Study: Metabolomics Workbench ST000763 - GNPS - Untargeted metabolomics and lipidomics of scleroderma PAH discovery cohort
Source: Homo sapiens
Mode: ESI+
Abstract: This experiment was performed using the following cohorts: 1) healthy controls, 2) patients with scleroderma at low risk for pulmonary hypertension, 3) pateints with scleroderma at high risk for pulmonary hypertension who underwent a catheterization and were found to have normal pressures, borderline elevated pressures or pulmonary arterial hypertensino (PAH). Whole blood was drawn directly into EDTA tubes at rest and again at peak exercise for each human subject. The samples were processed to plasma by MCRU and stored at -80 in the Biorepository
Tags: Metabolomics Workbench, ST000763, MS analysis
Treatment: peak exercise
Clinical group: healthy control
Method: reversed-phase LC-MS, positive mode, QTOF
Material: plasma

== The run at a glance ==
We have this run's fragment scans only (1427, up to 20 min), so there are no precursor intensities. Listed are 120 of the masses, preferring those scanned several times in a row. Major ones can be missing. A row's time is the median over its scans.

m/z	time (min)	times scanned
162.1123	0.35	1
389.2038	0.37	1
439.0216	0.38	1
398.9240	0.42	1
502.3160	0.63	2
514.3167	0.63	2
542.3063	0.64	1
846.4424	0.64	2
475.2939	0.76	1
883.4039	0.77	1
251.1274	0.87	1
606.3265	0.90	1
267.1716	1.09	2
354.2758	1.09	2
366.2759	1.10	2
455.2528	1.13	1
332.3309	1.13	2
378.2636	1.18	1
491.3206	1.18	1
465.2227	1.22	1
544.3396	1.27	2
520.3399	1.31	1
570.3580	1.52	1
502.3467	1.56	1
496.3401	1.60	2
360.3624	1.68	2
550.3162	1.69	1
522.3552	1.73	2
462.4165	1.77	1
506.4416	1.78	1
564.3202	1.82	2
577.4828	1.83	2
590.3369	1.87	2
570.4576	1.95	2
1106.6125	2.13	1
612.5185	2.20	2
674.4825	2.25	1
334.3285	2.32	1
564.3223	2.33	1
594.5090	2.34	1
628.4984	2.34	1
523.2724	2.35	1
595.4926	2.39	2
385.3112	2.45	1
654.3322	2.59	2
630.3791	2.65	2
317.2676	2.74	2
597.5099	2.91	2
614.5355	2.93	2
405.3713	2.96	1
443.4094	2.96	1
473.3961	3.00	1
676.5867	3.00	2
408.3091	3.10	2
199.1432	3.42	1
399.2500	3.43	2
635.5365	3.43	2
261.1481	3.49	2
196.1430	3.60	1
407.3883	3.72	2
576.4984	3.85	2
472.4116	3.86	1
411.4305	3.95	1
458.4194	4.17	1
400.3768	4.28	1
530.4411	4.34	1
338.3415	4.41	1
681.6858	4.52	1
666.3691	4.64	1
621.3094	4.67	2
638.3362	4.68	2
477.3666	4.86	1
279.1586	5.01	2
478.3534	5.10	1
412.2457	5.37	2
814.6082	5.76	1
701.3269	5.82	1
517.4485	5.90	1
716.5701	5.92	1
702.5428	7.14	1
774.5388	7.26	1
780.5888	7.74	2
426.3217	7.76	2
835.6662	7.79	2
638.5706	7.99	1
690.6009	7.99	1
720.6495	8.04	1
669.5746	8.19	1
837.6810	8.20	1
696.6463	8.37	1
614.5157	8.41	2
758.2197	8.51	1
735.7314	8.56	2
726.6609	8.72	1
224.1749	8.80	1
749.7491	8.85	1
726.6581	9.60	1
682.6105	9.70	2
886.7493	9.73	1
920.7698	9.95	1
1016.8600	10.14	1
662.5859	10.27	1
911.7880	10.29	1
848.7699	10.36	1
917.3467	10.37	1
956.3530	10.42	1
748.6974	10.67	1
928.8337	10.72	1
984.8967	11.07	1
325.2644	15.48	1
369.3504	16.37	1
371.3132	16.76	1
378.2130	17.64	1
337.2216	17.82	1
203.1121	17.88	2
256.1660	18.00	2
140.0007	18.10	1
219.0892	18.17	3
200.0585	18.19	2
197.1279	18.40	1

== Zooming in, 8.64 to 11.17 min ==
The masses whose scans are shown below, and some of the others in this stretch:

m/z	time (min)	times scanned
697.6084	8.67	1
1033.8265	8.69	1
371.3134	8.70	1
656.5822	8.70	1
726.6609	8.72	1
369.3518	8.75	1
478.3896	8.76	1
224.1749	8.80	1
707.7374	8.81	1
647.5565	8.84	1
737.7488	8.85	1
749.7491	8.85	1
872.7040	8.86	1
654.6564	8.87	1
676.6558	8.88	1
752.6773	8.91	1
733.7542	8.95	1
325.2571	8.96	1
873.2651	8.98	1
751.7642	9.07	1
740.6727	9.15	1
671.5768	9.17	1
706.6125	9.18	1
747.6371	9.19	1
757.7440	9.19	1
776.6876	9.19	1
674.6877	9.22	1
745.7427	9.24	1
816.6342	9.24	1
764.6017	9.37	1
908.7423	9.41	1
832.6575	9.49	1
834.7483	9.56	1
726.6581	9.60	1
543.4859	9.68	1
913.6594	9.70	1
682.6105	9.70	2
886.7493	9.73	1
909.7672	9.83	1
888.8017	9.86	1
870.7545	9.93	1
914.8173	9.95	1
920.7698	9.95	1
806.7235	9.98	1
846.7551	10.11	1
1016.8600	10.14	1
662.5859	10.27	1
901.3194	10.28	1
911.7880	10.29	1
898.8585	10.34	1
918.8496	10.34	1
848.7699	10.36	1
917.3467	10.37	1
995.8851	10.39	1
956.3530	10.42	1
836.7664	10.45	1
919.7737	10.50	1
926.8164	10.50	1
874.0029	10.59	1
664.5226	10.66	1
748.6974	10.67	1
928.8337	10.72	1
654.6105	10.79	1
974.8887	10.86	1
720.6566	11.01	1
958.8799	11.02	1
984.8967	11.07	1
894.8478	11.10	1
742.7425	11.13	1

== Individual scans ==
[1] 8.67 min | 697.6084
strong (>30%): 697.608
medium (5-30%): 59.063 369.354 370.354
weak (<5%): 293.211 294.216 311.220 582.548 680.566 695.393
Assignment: Likely inorganic or metal-containing ion. This scan alone may not settle the call.

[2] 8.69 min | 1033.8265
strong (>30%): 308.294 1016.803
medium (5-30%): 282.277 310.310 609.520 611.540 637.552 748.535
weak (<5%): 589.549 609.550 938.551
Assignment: Ion formula probably C61H114N2O8P+.
Peak formulas, by exact mass:
  m/z 308.294 C20H38NO+
  m/z 310.310 C20H40NO+
  m/z 1016.803 C61H111NO8P+ (loss of NH3)
Candidates for C61H110NO8P [M+NH4]+, with the chance of each:
  0.14 CCC=CCC=CCC=CCC=CCC=CCCCCCCCCCCCCCCCCCCCCCC(=O)OCC(O)COP(=O)(O)OCCNC(=O)CCCCCCCCCC=CCCCCCC
  0.12 CCCCC=CCCCCCCCCCCCCOCC(COP(=O)(O)OCCNC(=O)CCCCCCCCCC=CCCCCCC)OC(=O)CCCC=CCC=CCC=CCC=CCCCCC
  0.74 other

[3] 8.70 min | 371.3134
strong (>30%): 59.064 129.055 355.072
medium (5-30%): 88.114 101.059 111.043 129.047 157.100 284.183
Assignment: The ion is C22H43O4+. This scan alone may not settle the call.

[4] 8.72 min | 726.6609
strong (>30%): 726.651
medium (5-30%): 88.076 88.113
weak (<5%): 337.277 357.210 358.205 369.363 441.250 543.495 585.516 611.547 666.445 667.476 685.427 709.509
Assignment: Low-mass fragments fit 88.113 C5H14N+, 88.076 C4H10NO+.

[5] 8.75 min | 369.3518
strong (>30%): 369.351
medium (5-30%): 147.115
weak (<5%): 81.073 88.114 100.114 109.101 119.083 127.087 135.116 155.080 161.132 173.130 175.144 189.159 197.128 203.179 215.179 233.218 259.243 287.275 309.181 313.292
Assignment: The ion is C27H45+.

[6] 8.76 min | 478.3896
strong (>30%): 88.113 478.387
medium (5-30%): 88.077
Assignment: Ion formula probably C29H52NO4+. This scan alone may not settle the call.

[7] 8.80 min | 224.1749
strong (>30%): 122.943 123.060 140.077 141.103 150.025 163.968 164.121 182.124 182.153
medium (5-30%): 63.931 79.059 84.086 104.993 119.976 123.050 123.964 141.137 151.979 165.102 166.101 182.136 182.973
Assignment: Losses from the precursor: C3H9N to 165.102. Low-mass fragments fit 141.103 C7H13N2O+.

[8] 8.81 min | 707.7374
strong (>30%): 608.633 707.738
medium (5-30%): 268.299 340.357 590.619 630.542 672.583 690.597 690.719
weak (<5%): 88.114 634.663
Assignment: Formula candidates: C46H95N2O2+, score 0.23.

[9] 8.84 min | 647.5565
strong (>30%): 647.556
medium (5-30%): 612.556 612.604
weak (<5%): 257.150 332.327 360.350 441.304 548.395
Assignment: Ion formula probably C39H76NaO5+.

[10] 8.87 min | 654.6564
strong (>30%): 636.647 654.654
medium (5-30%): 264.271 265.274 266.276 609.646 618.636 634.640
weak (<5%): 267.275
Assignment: Ion formula probably C42H86NO3+. The selected precursor is its M+2 isotope peak.

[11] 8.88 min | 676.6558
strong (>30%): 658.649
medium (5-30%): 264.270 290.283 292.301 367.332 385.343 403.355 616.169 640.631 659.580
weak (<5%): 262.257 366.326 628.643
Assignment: Tentatively the lipid Cer 44:2;O2 (C44H85NO3, [M+H]+).
Peak formulas, by exact mass:
  m/z 264.270 C18H34N+
  m/z 290.283 C20H36N+
  m/z 292.301 C20H38N+
  m/z 658.649 C44H84NO2+ (loss of H2O)

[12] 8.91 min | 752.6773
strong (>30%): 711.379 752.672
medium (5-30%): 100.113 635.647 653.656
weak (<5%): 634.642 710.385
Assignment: Ion formula probably C46H90NO6+. This scan alone may not settle the call. Much of the strong signal is not assigned to this ion.

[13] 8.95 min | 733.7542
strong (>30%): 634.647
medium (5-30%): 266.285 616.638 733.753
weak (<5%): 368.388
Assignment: Formula candidates: C48H97N2O2+, score 0.50. Assuming C48H97N2O2+: assigned ions: 634.647 C42H84NO2+, 616.638 C42H82NO+, 266.285 C18H36N+.

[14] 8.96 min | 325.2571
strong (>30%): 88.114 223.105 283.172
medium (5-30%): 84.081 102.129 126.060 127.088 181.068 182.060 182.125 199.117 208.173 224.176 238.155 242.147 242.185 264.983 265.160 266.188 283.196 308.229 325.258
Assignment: Low-mass fragments fit 102.129 C6H16N+, 84.081 C5H10N+.

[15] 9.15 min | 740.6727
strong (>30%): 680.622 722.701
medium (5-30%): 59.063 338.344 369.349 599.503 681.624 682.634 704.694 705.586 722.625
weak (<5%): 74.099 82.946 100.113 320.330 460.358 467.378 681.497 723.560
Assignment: Ion formula probably C45H90NO6+.

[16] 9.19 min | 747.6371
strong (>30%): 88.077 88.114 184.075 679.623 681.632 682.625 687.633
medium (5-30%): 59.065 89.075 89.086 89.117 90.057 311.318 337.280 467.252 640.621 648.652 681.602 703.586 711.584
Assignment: Fragments are those of a sphingomyelin. Mass fits SM 37:0;O2, C42H87N2O6P, as [M+H]+.
Peak formulas, by exact mass:
  m/z 88.077 C4H10NO+
  m/z 184.075 C12H10NO+

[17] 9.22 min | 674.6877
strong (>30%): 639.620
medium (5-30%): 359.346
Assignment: Likely inorganic or metal-containing ion.

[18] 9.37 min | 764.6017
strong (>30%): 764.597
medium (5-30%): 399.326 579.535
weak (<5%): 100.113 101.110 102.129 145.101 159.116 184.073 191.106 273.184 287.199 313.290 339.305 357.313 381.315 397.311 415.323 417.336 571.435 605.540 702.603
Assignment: Low-mass fragments fit 102.129 C6H16N+, 100.113 C6H14N+.

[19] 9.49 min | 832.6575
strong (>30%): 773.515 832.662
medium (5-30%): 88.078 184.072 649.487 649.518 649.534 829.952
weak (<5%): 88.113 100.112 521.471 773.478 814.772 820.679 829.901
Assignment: Low-mass fragments fit 100.112 C6H14N+, 88.113 C5H14N+.

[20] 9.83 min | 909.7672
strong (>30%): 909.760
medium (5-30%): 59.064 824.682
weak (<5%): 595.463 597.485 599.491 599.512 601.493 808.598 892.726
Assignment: The ion is C57H101N2O6+. Another ion of the same compound would help confirm this.
Peak formulas, by exact mass:
  m/z 599.491 C38H65NO4+•
  m/z 824.682 C52H90NO6+ (loss of C5H11N)
  m/z 909.760 C57H101N2O6+ (precursor)

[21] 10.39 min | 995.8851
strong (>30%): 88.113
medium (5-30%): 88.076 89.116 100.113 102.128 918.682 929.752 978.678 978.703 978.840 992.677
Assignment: Low-mass fragments fit 102.128 C6H16N+, 100.113 C6H14N+, 88.113 C5H14N+, 88.076 C4H10NO+.

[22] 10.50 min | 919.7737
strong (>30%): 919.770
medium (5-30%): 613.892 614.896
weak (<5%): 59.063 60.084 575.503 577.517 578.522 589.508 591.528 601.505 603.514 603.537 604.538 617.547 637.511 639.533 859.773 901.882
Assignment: The ion is C58H104NaO6+. Another ion of the same compound would help confirm this.

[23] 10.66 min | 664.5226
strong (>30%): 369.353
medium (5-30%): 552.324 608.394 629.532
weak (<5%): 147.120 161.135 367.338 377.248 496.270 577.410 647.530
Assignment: Tentatively the lipid PC O-28:0 (C36H74NO7P, [M+H]+). This spectrum alone may not be enough to confirm it.

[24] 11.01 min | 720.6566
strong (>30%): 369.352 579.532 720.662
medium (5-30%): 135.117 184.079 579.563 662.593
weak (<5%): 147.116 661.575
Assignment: Tentatively the lipid CE 22:4 (C49H80O2, [M+NH4]+). The selected precursor is its M+2 isotope peak.

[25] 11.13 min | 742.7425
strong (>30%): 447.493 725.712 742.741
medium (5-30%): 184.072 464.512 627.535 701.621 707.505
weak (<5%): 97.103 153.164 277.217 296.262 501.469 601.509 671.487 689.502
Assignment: Ion formula probably C50H96NO2+. This scan alone may not settle the call.

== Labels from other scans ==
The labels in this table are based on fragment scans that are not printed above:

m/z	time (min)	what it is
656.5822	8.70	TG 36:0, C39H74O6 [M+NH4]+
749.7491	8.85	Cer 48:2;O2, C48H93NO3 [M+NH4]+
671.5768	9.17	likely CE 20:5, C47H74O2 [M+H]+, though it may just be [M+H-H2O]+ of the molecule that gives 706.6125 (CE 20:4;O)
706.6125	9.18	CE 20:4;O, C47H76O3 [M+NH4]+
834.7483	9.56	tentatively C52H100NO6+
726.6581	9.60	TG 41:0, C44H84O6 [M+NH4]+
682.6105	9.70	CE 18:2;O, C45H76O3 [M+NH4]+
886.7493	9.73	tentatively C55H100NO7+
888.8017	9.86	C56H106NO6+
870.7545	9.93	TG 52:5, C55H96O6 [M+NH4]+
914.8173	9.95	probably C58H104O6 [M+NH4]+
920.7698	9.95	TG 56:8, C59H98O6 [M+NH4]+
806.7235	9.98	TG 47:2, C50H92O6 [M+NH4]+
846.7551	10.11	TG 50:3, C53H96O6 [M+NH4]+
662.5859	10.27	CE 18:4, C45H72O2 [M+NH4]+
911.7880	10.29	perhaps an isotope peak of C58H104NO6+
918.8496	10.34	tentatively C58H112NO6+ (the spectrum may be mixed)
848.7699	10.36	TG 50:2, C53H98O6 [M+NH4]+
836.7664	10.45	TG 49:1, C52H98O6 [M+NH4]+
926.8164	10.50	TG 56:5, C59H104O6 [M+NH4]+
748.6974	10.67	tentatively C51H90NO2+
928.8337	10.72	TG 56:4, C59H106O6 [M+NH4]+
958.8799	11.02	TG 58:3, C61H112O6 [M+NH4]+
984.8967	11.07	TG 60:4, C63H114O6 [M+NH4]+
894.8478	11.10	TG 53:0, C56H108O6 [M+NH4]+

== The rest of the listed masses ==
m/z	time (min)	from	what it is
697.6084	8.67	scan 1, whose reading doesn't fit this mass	unassigned
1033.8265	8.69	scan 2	tentatively C61H114N2O8P+
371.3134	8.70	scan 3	probably C22H43O4+
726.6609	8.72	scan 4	unassigned
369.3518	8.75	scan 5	probably C27H45+
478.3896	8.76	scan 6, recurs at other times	tentatively C29H52NO4+ (perhaps background, or a peak's tail)
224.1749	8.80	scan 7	unassigned
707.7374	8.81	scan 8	unassigned
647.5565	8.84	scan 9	tentatively C39H76NaO5+
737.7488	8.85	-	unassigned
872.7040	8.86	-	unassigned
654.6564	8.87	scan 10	perhaps an isotope peak of C42H86NO3+
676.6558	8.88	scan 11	tentatively Cer 44:2;O2, C44H85NO3 [M+H]+
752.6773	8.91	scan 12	tentatively C46H90NO6+ (the spectrum may be mixed)
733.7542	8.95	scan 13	unassigned
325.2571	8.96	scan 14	unassigned
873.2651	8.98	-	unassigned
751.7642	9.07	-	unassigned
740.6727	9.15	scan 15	tentatively C45H90NO6+
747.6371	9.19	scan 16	SM 37:0;O2, C42H87N2O6P [M+H]+
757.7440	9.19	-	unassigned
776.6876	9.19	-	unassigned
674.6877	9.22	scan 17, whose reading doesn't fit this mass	unassigned
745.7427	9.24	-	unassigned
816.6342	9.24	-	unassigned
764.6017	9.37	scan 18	unassigned
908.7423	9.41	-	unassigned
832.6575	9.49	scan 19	unassigned
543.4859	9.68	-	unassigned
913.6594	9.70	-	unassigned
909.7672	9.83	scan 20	probably C57H101N2O6+
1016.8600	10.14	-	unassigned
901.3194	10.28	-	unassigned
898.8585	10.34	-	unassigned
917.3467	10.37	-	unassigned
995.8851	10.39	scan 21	unassigned
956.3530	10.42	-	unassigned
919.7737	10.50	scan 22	probably C58H104NaO6+
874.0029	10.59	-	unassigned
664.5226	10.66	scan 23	tentatively PC O-28:0, C36H74NO7P [M+H]+
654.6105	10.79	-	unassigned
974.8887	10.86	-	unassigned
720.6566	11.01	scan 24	perhaps an isotope peak of C49H84NO2+
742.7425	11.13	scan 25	tentatively C50H96NO2+